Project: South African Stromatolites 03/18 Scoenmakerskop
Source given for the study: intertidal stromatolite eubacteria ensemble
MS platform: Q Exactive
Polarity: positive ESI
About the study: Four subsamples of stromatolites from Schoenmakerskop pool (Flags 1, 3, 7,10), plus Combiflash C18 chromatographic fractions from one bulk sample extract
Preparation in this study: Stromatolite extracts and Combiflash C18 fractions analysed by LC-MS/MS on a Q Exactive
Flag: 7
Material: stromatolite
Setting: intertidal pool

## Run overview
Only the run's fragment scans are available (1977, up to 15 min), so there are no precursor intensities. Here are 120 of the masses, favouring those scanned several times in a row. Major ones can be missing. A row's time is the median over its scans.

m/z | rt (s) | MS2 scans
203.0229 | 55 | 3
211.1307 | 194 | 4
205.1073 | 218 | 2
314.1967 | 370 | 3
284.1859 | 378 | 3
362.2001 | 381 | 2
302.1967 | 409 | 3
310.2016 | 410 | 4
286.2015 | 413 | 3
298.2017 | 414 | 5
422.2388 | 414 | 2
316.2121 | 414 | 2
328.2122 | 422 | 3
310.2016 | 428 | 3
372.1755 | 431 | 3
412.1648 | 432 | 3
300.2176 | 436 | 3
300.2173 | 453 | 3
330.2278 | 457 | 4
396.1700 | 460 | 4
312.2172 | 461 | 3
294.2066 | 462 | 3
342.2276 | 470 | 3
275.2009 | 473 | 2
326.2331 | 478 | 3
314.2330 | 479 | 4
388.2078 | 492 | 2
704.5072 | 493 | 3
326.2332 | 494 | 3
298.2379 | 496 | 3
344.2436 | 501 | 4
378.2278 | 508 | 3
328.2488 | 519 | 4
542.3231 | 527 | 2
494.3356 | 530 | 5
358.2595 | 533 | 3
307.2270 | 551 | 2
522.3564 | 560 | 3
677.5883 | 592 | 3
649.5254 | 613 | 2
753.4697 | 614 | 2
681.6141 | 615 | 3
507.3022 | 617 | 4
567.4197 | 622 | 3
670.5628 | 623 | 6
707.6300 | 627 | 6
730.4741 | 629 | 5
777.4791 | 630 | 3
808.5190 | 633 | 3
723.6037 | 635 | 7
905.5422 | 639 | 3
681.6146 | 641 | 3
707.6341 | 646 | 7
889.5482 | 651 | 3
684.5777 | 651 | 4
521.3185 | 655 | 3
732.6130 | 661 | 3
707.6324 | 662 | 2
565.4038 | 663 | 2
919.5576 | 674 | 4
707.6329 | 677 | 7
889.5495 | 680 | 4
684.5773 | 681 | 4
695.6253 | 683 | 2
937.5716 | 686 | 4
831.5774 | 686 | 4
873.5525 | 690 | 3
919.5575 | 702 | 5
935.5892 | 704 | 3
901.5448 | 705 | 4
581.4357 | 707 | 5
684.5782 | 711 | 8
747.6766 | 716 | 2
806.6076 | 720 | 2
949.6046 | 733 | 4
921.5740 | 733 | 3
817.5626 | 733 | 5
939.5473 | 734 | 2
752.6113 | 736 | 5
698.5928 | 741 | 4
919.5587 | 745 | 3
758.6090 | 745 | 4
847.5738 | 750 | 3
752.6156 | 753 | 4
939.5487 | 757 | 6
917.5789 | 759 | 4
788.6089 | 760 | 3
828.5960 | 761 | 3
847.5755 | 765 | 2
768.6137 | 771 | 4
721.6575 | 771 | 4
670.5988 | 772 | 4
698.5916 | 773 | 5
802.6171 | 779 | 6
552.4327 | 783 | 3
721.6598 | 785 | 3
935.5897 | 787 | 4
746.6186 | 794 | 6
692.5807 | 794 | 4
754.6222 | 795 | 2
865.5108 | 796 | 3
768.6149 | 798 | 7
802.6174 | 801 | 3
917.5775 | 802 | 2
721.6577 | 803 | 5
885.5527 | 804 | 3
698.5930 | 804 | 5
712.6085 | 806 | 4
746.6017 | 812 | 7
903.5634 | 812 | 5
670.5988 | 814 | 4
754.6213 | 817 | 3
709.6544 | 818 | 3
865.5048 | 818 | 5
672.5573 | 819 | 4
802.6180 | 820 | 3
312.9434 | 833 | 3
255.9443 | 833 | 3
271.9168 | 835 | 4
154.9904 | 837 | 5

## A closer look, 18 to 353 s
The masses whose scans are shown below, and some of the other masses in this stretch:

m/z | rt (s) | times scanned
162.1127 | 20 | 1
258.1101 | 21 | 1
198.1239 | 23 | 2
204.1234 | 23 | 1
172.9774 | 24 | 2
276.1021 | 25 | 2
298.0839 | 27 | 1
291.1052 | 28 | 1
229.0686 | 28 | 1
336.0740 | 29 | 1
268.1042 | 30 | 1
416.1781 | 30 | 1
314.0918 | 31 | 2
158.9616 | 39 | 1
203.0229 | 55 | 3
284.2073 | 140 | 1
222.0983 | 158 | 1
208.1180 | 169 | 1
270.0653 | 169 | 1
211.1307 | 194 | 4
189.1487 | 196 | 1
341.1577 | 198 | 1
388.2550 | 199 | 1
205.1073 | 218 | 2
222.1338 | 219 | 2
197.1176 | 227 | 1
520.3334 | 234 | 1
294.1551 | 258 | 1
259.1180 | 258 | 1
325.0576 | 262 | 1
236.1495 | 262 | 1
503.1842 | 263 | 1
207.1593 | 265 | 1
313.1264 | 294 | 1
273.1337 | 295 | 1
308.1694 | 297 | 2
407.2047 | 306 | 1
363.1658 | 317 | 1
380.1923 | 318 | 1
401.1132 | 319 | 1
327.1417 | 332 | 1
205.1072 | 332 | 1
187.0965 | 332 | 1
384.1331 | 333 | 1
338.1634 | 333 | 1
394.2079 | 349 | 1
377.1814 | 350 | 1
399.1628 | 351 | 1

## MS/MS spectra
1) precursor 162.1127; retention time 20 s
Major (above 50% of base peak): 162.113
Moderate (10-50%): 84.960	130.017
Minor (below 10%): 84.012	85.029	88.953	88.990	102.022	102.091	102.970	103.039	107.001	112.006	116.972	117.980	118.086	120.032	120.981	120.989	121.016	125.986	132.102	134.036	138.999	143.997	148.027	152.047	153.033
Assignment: Best ion formula, uncertain: C7H16NO3+.

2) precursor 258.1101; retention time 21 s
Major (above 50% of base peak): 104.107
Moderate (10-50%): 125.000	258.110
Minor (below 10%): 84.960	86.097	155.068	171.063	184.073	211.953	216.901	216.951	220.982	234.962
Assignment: By mass alone: 104.107 C5H14NO+, 86.097 C5H12N+. Tentative formulas, best first: C8H21NO6P+ 0.36. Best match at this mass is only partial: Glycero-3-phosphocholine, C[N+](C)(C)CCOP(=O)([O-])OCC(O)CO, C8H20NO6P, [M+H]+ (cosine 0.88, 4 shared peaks).

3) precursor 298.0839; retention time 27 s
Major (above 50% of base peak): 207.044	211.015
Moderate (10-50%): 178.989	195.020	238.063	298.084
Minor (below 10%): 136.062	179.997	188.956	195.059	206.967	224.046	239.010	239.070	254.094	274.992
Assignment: Best ion formula, uncertain: C10H17N3NaO4S+. This ion alone may not settle the call.
Peaks: 178.989 C5H4N2NaO2S+ loss of C5H13NO2; 195.020 C6H8N2NaO2S+ loss of C4H9NO2; 195.059 C9H11N2OS+; 207.044 C6H11N2O4S+ loss of C4H6NNa; 211.015 C6H8N2NaO3S+ loss of C4H9NO; 238.063 C8H13N3NaO2S+ loss of C2H4O2; 254.094 C9H17N3NaO2S+ loss of CO2; 298.084 C10H17N3NaO4S+ (precursor)

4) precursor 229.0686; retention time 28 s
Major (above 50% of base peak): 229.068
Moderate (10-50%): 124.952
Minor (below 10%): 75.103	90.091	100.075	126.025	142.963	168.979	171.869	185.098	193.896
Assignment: Best ion formula, uncertain: C8H14NaO6+. This ion alone may not settle the call.

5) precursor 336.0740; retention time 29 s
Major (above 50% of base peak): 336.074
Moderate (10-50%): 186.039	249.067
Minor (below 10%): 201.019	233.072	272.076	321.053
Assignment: Tentatively 5'-Deoxy-5'-(methylsulfinyl)adenosine, C[S+]([O-])CC1OC(n2cnc3c(N)ncnc32)C(O)C1O (C11H15N5O4S, [M+Na]+). Likely class: 5'-deoxyribonucleosides. This ion alone may not settle the call.
Peaks: 186.039 C6H5N5NaO+ loss of C5H10O3S; 201.019 C6H10NaO4S+ loss of C5H5N5; 233.072 C10H14N2NaOS+ loss of CHN3O3; 249.067 C10H14N2NaO2S+ loss of CHN3O2; 272.076 C10H11N5NaO3+ loss of CH4OS; 336.074 C11H15N5NaO4S+ (precursor)

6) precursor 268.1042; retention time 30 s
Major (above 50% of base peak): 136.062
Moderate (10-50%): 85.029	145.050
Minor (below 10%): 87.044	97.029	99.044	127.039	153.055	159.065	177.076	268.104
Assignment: [M+H]+ of C10H13N5O4, probably Adenosine, Nc1ncnc2c1ncn2C1OC(CO)C(O)C1O.
Peaks: 85.029 C4H5O2+ loss of C6H9N5O2; 97.029 C5H5O2+ loss of C5H9N5O2; 127.039 C6H7O3+ loss of C4H7N5O; 136.062 C5H6N5+ protonated adenine; 145.050 C6H9O4+ loss of C4H5N5; 159.065 C7H11O4+ loss of C3H3N5; 268.104 C10H14N5O4+ (precursor)
Possible structures for C10H13N5O4 [M+H]+ (probability): Adenosine, Nc1ncnc2c1ncn2C1OC(CO)C(O)C1O, p=0.78; something else, p=0.22

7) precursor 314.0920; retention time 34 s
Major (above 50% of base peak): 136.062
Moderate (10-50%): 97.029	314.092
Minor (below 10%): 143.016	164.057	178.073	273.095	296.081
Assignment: Comes out with scan 5, and together they fit one molecule, C11H15N5O4S, as [M+Na]+ there and [M+H]+ here. 5'-Deoxy-5'-(methylsulfinyl)adenosine, C11H15N5O4S, [M+H]+, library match (level 2). SMILES CS(=O)CC1OC(n2cnc3c(N)ncnc32)C(O)C1O.
Peaks: 97.029 C5H5O2+; 136.062 C5H6N5+ protonated adenine; 143.016 C6H7O2S+ loss of C5H9N5O2; 164.057 C6H6N5O+ loss of C5H10O3S; 178.073 C7H8N5O+ loss of C4H8O3S; 314.092 C11H16N5O4S+ (precursor)

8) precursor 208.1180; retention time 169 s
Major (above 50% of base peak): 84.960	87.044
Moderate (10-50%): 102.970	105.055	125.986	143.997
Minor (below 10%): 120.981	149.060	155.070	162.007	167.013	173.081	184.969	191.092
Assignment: C8H18NO5+; most likely C8H14O5 as [M+NH4]+. No structure assigned. Much of the strong signal is not assigned to this ion.

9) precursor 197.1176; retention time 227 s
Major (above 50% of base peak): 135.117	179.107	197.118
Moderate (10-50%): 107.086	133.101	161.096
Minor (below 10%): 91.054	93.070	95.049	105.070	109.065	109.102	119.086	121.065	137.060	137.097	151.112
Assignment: Level 2: Loliolide | C11H16O3 | [M+H]+ | CC1(C)CC(O)CC2(C)OC(=O)C=C12.
Peaks: 91.054 C7H7+ loss of C4H10O3; 93.070 C7H9+ loss of C4H8O3; 95.049 C6H7O+ loss of C5H10O2; 105.070 C8H9+ loss of C3H8O3; 107.086 C8H11+ loss of C3H6O3; 109.065 C7H9O+ loss of C4H8O2; 109.102 C8H13+ loss of C3H4O3; 119.086 C9H11+ loss of C2H6O3; 121.065 C8H9O+ loss of C3H8O2; 133.101 C10H13+ loss of CH2O2 + H2O; 135.117 C10H15+ loss of CH2O3; 137.060 C8H9O2+ loss of C3H8O; 137.097 C9H13O+ loss of C2H4O2; 151.112 C10H15O+ loss of CH2O2; 161.096 C11H13O+ loss of 2 H2O; 179.107 C11H15O2+ loss of H2O; 197.118 C11H17O3+ (precursor)

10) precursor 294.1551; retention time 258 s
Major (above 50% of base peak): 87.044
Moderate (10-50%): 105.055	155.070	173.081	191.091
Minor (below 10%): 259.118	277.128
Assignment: [M+NH4]+ of C12H20O7; a weak lead is 3R-[3R-(3R-Hydroxybutyryloxy)-butyryloxy)buteric acid, CC(O)CC(=O)OC(C)CC(=O)OC(C)CC(=O)O or something close to it. Likely class: Carboxylic acids and derivatives.
Peaks: 87.044 C4H7O2+; 105.055 C4H9O3+ loss of C8H15NO4; 155.070 C8H11O3+; 173.081 C8H13O4+ loss of C4H11NO3; 191.091 C8H15O5+ loss of C4H9NO2; 259.118 C12H19O6+ loss of H2O + NH3
Possible structures for C12H20O7 [M+NH4]+ (probability): 3R-[3R-(3R-Hydroxybutyryloxy)-butyryloxy)buteric acid, CC(O)CC(=O)OC(C)CC(=O)OC(C)CC(=O)O, p=0.44; something else, p=0.56

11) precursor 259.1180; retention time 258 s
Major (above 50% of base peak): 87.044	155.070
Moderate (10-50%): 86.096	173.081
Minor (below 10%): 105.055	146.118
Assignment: Appears at about the same time as scan 10, and together they fit one molecule, C12H20O7, as [M+NH4]+ there and [M+H-H2O]+ here. Without that clue: By mass alone: 155.070 C8H11O3+, 105.055 C4H9O3+, 87.044 C4H7O2+, 86.096 C5H12N+. No confident formula. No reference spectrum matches.

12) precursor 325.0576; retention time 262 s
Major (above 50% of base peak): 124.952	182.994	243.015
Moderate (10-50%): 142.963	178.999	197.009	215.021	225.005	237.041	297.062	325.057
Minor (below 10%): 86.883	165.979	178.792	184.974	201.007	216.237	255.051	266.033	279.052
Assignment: Neutral losses: CO to 297.062, C6H10O4 to 178.999. No confident formula. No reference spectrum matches.

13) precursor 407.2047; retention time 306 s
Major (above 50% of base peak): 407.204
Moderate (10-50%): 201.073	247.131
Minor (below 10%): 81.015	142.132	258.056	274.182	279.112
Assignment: Best ion formula, uncertain: C20H32NaO7+.
Peaks: 201.073 C7H14NaO5+; 247.131 C13H20NaO3+ loss of C7H12O4; 407.204 C20H32NaO7+ (precursor)

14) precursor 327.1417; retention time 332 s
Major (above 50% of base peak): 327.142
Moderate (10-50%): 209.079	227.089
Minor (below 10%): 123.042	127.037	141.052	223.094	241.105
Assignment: C14H24NaO7+; most likely C14H24O7 as [M+Na]+. No structure assigned.
Peaks: 123.042 C5H8NaO2+; 141.052 C5H10NaO3+ loss of C9H14O4; 209.079 C9H14NaO4+ loss of C5H10O3; 223.094 C10H16NaO4+ loss of C4H8O3; 227.089 C9H16NaO5+ loss of C5H8O2; 241.105 C10H18NaO5+ loss of C4H6O2; 327.142 C14H24NaO7+ (precursor)

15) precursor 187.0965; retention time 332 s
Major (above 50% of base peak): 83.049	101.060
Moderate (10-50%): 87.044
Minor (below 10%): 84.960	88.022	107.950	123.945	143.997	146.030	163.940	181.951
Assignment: The ion is C9H15O4+.
Peaks: 83.049 C5H7O+ loss of C4H8O3; 87.044 C4H7O2+ loss of C5H8O2; 101.060 C5H9O2+ loss of C4H6O2

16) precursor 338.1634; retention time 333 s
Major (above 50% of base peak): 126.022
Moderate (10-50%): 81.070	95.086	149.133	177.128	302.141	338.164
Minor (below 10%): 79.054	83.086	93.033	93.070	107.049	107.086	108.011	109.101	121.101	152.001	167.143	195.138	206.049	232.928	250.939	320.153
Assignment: C14H28NO6S+; most likely C14H27NO6S as [M+H]+. No structure assigned.
Peaks: 79.054 C6H7+; 81.070 C6H9+; 83.086 C6H11+; 93.070 C7H9+; 95.086 C7H11+; 107.086 C8H11+; 108.011 C2H6NO2S+; 109.101 C8H13+; 126.022 C2H8NO3S+; 149.133 C11H17+; 152.001 C3H6NO4S+ loss of C11H22O2; 167.143 C11H19O+ loss of C3H9NO5S; 177.128 C12H17O+; 320.153 C14H26NO5S+ loss of H2O; 338.164 C14H28NO6S+ (precursor)

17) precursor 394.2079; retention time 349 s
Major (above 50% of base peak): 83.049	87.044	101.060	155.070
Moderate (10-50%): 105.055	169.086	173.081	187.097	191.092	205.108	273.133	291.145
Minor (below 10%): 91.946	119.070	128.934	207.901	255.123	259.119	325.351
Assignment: C17H32NO9+; most likely C17H28O9 as [M+NH4]+. No structure assigned. Likely class: Carboxylic acids and derivatives.
Peaks: 83.049 C5H7O+; 87.044 C4H7O2+; 101.060 C5H9O2+; 105.055 C4H9O3+; 119.070 C5H11O3+; 155.070 C8H11O3+; 169.086 C9H13O3+; 173.081 C8H13O4+; 187.097 C9H15O4+; 191.092 C8H15O5+; 205.108 C9H17O5+ loss of C8H15NO4; 259.119 C12H19O6+ loss of C5H13NO3; 273.133 C13H21O6+ loss of C4H11NO3; 291.145 C13H23O7+ loss of C4H9NO2
Possible structures for C17H28O9 [M+NH4]+ (probability): CCC(O)CC(=O)OC(C)CC(=O)OC(C)CC(=O)OC(C)CC(=O)O (in silico), p=0.09; COC(=O)CC(C)OC(=O)CC(C)OC(=O)CC(C)OC(=O)CC(C)O (in silico), p=0.03; something else, p=0.88

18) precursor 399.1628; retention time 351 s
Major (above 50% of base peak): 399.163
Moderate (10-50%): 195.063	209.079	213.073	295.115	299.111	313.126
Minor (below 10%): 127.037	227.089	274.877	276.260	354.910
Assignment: Comes out with scan 17, and the two masses fit one molecule, C17H28O9, as [M+NH4]+ there and [M+Na]+ here. The ion is then C17H28NaO9+.
Peaks: 127.037 C4H8NaO3+; 195.063 C8H12NaO4+; 209.079 C9H14NaO4+ loss of C8H14O5; 213.073 C8H14NaO5+ loss of C9H14O4; 227.089 C9H16NaO5+ loss of C8H12O4; 295.115 C13H20NaO6+ loss of C4H8O3; 299.111 C12H20NaO7+ loss of C5H8O2; 313.126 C13H22NaO7+ loss of C4H6O2; 399.163 C17H28NaO9+ (precursor)
Possible structures for C17H28O9 [M+Na]+ (probability): COC(=O)CC(C)OC(=O)CC(C)OC(=O)CC(C)OC(=O)CC(C)O (in silico), p=0.20; something else, p=0.80

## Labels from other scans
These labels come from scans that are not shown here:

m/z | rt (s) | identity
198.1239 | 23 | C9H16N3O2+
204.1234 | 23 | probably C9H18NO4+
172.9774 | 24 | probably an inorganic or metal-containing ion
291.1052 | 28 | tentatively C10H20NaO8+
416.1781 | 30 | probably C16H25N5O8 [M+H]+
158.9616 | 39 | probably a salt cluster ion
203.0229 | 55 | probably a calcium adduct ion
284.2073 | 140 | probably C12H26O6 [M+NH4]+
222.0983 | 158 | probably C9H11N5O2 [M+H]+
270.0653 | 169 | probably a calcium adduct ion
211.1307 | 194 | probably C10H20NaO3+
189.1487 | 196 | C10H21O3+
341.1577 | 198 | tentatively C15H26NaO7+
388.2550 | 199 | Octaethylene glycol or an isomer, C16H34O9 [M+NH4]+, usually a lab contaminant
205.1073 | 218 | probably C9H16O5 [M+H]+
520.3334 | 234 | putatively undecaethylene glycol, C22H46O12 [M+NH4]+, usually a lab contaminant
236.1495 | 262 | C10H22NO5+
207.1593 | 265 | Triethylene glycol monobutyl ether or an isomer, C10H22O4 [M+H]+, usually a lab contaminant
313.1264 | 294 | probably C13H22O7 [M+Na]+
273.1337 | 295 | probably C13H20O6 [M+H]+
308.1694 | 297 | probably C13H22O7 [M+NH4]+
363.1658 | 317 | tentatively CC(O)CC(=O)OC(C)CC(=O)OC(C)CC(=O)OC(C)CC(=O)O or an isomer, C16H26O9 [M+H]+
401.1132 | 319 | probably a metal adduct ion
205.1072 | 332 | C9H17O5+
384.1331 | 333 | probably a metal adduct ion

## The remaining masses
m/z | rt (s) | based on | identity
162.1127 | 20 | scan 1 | tentatively C7H16NO3+
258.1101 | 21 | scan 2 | unknown
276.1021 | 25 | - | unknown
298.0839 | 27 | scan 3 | tentatively C10H17N3NaO4S+
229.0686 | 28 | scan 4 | tentatively C8H14NaO6+
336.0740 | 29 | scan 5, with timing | probably [M+Na]+ of the molecule that gives 314.0918 (putatively 5'-Deoxy-5'-(methylsulfinyl)adenosine)
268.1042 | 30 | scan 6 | likely Adenosine, C10H13N5O4 [M+H]+
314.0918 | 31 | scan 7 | putatively 5'-Deoxy-5'-(methylsulfinyl)adenosine, C11H15N5O4S [M+H]+
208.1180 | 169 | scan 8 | probably C8H14O5 [M+NH4]+ (the spectrum may be mixed)
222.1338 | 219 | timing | probably [M+NH4]+ of the molecule that gives 205.1073 (C9H16O5)
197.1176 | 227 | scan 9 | putatively Loliolide, C11H16O3 [M+H]+
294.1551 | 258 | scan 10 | tentatively 3R-[3R-(3R-Hydroxybutyryloxy)-butyryloxy)buteric acid or an isomer, C12H20O7 [M+NH4]+
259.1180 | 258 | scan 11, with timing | probably [M+H-H2O]+ of the molecule that gives 294.1551 (C12H20O7)
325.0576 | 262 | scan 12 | unknown
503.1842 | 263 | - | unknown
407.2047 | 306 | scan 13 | tentatively C20H32NaO7+
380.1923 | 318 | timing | probably [M+NH4]+ of the molecule that gives 363.1658 (C16H26O9)
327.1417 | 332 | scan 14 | probably C14H24O7 [M+Na]+
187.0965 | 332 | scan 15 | C9H15O4+
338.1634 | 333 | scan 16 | probably C14H27NO6S [M+H]+
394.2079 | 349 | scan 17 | probably C17H28O9 [M+NH4]+
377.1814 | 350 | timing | probably [M+H]+ of the molecule that gives 394.2079 (C17H28O9)
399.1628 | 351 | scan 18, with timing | probably [M+Na]+ of the molecule that gives 394.2079 (C17H28O9)

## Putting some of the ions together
- At 31 s, 2 masses probably come from one molecule, putatively 5'-Deoxy-5'-(methylsulfinyl)adenosine (C11H15N5O4S): 314.0918 [M+H]+ and 336.0740 [M+Na]+.
- At 218 s, 2 masses probably come from one molecule, C9H16O5: 205.1073 [M+H]+ and 222.1338 [M+NH4]+.
- At 258 s, 2 masses probably come from one molecule, tentatively 3R-[3R-(3R-Hydroxybutyryloxy)-butyryloxy)buteric acid or an isomer (C12H20O7): 294.1551 [M+NH4]+ and 259.1180 [M+H-H2O]+.
- At 317 s, 2 masses probably come from one molecule, tentatively CC(O)CC(=O)OC(C)CC(=O)OC(C)CC(=O)OC(C)CC(=O)O or an isomer (C16H26O9): 363.1658 [M+H]+ and 380.1923 [M+NH4]+.
- At 349 s, 3 masses probably come from one molecule, C17H28O9: 394.2079 [M+NH4]+, 377.1814 [M+H]+ and 399.1628 [M+Na]+.